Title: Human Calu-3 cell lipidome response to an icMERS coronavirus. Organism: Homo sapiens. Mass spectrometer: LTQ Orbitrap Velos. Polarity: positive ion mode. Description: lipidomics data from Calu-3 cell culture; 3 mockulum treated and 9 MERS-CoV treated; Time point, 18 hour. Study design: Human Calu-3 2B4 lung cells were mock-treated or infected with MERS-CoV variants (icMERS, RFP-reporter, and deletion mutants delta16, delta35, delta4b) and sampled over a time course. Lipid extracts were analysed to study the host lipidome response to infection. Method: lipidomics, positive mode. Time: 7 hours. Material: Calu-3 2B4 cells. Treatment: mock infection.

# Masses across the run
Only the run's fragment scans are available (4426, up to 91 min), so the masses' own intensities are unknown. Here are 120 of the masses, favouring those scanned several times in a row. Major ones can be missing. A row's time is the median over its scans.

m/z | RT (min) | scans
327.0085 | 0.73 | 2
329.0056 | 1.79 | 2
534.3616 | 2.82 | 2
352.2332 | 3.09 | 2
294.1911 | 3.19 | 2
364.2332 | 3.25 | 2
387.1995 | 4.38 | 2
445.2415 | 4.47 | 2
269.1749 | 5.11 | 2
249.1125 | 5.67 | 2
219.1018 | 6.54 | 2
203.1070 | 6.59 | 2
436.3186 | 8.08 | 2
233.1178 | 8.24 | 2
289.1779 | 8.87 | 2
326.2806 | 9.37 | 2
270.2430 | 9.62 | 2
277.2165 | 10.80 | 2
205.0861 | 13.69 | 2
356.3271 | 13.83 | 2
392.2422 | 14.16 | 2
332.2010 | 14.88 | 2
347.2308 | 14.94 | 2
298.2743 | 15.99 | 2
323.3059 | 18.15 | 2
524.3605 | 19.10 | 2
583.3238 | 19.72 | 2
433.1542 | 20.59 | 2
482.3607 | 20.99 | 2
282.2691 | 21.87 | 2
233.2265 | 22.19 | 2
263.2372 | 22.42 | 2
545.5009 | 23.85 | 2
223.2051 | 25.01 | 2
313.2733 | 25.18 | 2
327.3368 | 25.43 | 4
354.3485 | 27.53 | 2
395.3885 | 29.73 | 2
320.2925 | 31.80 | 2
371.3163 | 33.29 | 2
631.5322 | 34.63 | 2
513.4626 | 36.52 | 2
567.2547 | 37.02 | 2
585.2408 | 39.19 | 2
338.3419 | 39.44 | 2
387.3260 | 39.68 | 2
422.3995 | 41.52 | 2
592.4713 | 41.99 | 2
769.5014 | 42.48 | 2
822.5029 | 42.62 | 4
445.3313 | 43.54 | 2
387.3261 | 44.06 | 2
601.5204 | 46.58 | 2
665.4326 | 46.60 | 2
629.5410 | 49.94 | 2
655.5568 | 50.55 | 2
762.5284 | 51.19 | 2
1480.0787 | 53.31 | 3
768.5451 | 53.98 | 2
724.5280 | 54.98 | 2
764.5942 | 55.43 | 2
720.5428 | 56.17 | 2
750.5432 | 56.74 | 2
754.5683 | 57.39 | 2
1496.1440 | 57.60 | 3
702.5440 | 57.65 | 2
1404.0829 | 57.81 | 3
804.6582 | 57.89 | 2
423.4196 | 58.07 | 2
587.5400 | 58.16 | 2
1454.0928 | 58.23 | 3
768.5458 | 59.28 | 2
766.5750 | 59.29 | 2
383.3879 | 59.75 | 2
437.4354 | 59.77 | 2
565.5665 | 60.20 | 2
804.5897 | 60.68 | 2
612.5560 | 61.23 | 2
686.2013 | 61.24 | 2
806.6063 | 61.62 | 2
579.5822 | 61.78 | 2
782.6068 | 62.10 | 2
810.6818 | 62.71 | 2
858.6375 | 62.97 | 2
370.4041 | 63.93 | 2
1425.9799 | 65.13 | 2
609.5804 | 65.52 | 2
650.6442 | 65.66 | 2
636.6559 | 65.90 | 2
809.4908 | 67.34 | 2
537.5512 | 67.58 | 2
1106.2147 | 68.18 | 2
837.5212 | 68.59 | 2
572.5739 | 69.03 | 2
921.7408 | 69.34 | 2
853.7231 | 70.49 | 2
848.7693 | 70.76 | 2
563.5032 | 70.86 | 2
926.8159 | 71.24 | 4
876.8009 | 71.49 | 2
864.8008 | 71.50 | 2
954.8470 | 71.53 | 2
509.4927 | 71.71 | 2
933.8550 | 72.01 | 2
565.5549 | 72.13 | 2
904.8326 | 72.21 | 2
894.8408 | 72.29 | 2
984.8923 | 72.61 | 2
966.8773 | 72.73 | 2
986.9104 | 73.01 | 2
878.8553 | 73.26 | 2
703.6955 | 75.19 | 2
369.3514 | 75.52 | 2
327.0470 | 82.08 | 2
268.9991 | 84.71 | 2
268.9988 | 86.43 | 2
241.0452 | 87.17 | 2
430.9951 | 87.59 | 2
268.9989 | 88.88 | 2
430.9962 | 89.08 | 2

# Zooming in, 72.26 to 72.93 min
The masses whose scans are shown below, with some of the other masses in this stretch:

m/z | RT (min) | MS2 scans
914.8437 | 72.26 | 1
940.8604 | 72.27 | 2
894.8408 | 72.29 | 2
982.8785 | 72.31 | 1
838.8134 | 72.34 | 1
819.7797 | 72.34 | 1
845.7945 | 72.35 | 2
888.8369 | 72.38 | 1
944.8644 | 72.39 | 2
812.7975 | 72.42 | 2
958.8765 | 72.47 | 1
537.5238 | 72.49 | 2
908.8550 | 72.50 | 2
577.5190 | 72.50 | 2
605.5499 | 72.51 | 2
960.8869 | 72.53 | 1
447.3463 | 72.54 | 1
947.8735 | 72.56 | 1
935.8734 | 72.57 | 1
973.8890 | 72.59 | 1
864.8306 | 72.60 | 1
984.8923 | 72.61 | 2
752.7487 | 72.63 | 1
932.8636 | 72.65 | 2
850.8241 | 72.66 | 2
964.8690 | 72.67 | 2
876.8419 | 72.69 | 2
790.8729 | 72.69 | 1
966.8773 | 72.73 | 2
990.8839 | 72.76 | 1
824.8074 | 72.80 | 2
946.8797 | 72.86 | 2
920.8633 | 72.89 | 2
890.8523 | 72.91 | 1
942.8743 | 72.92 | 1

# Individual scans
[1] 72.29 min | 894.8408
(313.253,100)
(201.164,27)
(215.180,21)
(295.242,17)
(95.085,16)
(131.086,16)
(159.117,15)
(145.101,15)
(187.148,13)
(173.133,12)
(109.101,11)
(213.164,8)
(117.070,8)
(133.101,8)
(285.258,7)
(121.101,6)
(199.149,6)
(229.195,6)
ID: Ion formula probably C56H110NO6+.

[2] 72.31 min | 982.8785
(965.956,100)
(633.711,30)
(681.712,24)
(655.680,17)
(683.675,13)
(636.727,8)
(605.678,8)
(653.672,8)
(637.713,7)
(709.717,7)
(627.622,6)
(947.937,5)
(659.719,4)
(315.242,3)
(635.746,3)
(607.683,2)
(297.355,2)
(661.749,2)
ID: Ion formula probably C63H116NO6+. This scan alone may not settle the call. Some main peaks are unassigned, so the spectrum may be mixed.

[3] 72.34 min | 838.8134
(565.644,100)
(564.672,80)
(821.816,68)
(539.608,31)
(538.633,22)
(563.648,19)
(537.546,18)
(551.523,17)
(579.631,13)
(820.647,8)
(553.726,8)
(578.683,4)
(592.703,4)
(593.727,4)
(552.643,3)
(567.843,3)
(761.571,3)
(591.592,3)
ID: Ion formula probably C53H106NO5+. What was isolated is the M+2 isotope of that ion.

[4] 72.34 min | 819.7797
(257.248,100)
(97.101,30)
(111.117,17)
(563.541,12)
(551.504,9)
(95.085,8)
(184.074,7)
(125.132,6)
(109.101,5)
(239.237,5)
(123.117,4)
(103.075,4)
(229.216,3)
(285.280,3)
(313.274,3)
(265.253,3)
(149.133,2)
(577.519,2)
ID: Ion C53H103O5+, likely [M+H]+ of C53H102O5; structure open.
Annotated peaks:
  95.085 C7H11+
  97.101 C7H13+
  109.101 C8H13+
  111.117 C8H15+
  123.117 C9H15+
  125.132 C9H17+
  239.237 C16H31O+
  257.248 C16H33O2+
  551.504 C35H67O4+
  563.541 C37H71O3+

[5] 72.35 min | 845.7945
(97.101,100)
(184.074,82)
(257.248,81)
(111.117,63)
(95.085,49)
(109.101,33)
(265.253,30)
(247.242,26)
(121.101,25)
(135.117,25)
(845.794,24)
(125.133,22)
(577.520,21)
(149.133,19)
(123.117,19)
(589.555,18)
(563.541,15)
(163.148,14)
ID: Fragments with one fitting formula: 163.148 C12H19+, 149.133 C11H17+, 135.117 C10H15+, 125.133 C9H17+, 123.117 C9H15+, 121.101 C9H13+, 111.117 C8H15+, 109.101 C8H13+, 97.101 C7H13+, 95.085 C7H11+. No formula scored well. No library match.

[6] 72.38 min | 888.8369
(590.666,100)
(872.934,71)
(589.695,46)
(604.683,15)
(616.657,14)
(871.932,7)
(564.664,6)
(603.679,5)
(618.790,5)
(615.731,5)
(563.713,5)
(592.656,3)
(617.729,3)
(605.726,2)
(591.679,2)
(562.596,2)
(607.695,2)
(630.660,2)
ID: Ion formula probably C57H110NO5+. This scan alone may not settle the call.

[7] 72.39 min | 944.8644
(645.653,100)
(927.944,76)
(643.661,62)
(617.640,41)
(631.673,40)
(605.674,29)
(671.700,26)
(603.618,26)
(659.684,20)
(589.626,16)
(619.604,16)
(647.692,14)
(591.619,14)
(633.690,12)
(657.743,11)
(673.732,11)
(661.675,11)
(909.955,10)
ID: The ion is C60H114NO6+.

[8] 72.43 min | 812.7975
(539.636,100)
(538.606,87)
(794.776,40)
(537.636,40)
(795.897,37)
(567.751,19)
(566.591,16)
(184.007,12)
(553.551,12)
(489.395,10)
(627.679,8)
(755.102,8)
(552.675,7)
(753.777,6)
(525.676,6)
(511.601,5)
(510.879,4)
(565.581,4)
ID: Ion formula probably C51H104NO5+. What was isolated is the M+2 isotope of that ion.

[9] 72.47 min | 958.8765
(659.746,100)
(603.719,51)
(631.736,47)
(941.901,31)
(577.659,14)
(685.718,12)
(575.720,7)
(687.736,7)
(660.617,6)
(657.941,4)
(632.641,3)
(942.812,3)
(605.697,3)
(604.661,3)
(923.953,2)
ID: Ion formula probably C61H116NO6+. This scan alone may not settle the call.

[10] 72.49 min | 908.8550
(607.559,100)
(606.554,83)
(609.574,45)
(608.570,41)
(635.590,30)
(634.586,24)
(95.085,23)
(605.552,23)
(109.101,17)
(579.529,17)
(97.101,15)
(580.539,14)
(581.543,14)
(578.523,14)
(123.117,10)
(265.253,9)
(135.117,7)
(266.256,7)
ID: The ion is C57H112NO6+. What was isolated is the M+2 isotope of that ion.

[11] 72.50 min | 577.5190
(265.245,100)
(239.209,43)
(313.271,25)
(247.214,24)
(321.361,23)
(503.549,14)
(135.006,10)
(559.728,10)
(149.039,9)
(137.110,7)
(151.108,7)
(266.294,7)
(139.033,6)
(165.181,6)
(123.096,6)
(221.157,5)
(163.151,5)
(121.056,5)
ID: The ion is C37H69O4+. This scan alone may not settle the call.

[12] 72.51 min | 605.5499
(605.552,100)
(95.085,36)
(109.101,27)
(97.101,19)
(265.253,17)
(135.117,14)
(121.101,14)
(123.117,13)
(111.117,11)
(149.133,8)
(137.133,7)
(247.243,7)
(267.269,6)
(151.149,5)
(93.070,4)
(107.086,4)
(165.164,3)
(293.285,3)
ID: The ion is C39H73O4+.
Annotated peaks:
  93.070 C7H9+
  95.085 C7H11+
  97.101 C7H13+
  107.086 C8H11+
  109.101 C8H13+
  111.117 C8H15+
  121.101 C9H13+
  123.117 C9H15+
  135.117 C10H15+
  137.133 C10H17+
  149.133 C11H17+
  151.149 C11H19+
  165.164 C12H21+
  247.243 C18H31+
  265.253 C18H33O+
  267.269 C18H35O+
  293.285 C20H37O+
  605.552 C39H73O4+ (precursor)

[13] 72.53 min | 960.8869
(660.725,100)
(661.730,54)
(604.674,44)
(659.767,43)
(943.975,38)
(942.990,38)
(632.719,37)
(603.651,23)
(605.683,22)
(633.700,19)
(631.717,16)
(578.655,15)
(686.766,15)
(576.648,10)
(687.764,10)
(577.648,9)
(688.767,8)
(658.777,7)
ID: Ion formula probably C61H116NO6+. What was isolated is the M+2 isotope of that ion.

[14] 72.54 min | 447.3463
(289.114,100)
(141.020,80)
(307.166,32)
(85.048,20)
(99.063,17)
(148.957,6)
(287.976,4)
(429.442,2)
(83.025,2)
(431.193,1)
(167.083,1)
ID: Ion formula probably C28H47O4+. This scan alone may not settle the call. Some main peaks are unassigned, so the spectrum may be mixed.

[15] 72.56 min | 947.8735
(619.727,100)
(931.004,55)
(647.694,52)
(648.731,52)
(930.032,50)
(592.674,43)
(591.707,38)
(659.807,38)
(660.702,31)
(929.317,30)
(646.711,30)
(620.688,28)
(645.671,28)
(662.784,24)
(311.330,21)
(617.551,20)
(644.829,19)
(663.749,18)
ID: Ion formula probably C59H115N2O6+. This ion alone may not settle the call.

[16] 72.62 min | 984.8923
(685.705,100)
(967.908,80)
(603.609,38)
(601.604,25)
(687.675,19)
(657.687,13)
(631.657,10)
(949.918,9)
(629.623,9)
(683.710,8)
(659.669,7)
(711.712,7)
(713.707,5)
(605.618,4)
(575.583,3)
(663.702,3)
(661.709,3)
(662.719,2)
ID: Ion formula probably C63H118NO6+. This scan alone may not settle the call.

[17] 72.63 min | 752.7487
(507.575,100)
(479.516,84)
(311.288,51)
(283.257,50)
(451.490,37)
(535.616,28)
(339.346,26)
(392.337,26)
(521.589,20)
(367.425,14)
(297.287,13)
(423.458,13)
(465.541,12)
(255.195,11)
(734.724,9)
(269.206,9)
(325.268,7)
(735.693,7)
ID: Ion formula probably C48H98NO4+.

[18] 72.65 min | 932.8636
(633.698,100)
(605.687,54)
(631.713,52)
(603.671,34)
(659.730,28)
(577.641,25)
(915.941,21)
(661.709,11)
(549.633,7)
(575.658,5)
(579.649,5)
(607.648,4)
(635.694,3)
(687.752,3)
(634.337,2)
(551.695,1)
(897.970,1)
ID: Ion formula probably C59H114NO6+.

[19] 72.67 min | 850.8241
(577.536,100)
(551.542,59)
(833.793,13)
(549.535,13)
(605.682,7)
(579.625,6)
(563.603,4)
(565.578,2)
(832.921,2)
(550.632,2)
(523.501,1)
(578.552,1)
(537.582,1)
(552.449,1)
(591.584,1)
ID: Ion formula probably C54H108NO5+. This scan alone may not settle the call. Some main peaks are unassigned, so the spectrum may be mixed.

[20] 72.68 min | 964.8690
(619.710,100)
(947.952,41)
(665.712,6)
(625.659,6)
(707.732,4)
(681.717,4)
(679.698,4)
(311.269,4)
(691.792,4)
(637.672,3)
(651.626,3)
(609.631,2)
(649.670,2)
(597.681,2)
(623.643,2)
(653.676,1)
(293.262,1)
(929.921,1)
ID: Ion formula probably C63H114NO5+.
Annotated peaks:
  619.710 C44H91+

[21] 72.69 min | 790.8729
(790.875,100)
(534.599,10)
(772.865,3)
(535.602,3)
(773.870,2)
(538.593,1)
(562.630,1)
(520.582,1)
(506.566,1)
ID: Tentatively N,N-dioctadecyloctadecan-1-amine oxide, CCCCCCCCCCCCCCCCCC[N+]([O-])(CCCCCCCCCCCCCCCCCC)CCCCCCCCCCCCCCCCCC or a related isomer (C54H111NO, [M+H]+).
Annotated peaks:
  506.566 C35H72N+
  520.582 C36H74N+
  534.599 C37H76N+
  538.593 C36H76NO+
  562.630 C39H80N+
  772.865 C54H110N+ (H2O lost)
  790.875 C54H112NO+ (precursor)

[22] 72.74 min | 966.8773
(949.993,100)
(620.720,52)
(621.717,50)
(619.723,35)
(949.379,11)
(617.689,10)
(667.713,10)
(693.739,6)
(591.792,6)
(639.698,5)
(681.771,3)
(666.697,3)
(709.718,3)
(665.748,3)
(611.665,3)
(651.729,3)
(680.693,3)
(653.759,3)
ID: Ion formula probably C63H114NO5+. What was isolated is the M+2 isotope of that ion.

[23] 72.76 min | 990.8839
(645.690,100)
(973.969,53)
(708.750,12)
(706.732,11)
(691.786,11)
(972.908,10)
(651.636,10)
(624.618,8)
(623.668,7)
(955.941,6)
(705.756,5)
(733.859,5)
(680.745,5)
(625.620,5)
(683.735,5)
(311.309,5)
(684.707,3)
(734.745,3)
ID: Ion formula probably C65H116NO5+.
Annotated peaks:
  645.690 C45H89O+
  708.750 C51H96+•

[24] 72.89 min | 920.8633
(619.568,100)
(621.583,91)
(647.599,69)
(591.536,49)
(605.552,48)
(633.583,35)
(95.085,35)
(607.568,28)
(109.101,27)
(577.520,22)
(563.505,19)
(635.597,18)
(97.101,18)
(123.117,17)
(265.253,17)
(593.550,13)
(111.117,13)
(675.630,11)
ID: triacylglycerol; TG 55:1; C58H110O6; [M+NH4]+. Only the total of carbons and double bonds is known.
Annotated peaks:
  95.085 C7H11+
  97.101 C7H13+
  109.101 C8H13+
  111.117 C8H15+
  123.117 C9H15+
  265.253 C18H33O+
  563.505 C36H67O4+
  577.520 C37H69O4+
  591.536 C38H71O4+
  593.550 C38H73O4+
  605.552 C39H73O4+
  607.568 C39H75O4+
  619.568 C40H75O4+
  621.583 C40H77O4+
  633.583 C41H77O4+
  635.597 C41H79O4+
  647.599 C42H79O4+
  675.630 C44H83O4+

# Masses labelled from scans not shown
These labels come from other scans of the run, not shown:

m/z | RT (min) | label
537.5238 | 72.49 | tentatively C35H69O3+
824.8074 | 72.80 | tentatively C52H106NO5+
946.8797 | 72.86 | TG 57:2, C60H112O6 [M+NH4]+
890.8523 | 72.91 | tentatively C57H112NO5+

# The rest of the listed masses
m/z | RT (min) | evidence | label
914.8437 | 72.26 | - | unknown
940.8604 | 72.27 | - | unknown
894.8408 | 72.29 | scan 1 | perhaps an isotope peak of C56H110NO6+
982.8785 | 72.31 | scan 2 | tentatively C63H116NO6+ (the spectrum may be mixed)
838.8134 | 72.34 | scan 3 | perhaps an isotope peak of C53H106NO5+
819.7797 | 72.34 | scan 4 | probably C53H102O5 [M+H]+
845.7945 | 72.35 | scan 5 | unknown
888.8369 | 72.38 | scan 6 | tentatively C57H110NO5+
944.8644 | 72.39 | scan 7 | probably C60H114NO6+
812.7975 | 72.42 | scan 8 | perhaps an isotope peak of C51H104NO5+
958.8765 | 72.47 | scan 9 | tentatively C61H116NO6+
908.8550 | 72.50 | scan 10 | perhaps an isotope peak of C57H112NO6+
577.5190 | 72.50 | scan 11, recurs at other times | probably C37H69O4+ (perhaps background, or a peak's tail)
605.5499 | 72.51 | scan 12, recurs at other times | C39H73O4+ (perhaps background, or a peak's tail)
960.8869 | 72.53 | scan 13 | perhaps an isotope peak of C61H116NO6+
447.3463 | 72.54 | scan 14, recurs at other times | tentatively C28H47O4+ (the spectrum may be mixed) (perhaps background, or a peak's tail)
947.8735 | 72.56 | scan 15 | tentatively C59H115N2O6+
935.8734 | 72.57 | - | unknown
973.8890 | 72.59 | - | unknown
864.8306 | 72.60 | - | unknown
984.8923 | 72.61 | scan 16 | tentatively C63H118NO6+
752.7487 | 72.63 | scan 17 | tentatively C48H98NO4+
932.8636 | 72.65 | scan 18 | tentatively C59H114NO6+
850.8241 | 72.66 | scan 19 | tentatively C54H108NO5+ (the spectrum may be mixed)
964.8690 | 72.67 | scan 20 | tentatively C63H114NO5+
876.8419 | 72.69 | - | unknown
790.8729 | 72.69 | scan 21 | tentatively N,N-dioctadecyloctadecan-1-amine oxide or an isomer, C54H111NO [M+H]+, usually a lab contaminant
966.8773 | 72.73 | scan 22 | perhaps an isotope peak of C63H114NO5+
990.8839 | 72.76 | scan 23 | tentatively C65H116NO5+
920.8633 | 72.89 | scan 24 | TG 55:1, C58H110O6 [M+NH4]+
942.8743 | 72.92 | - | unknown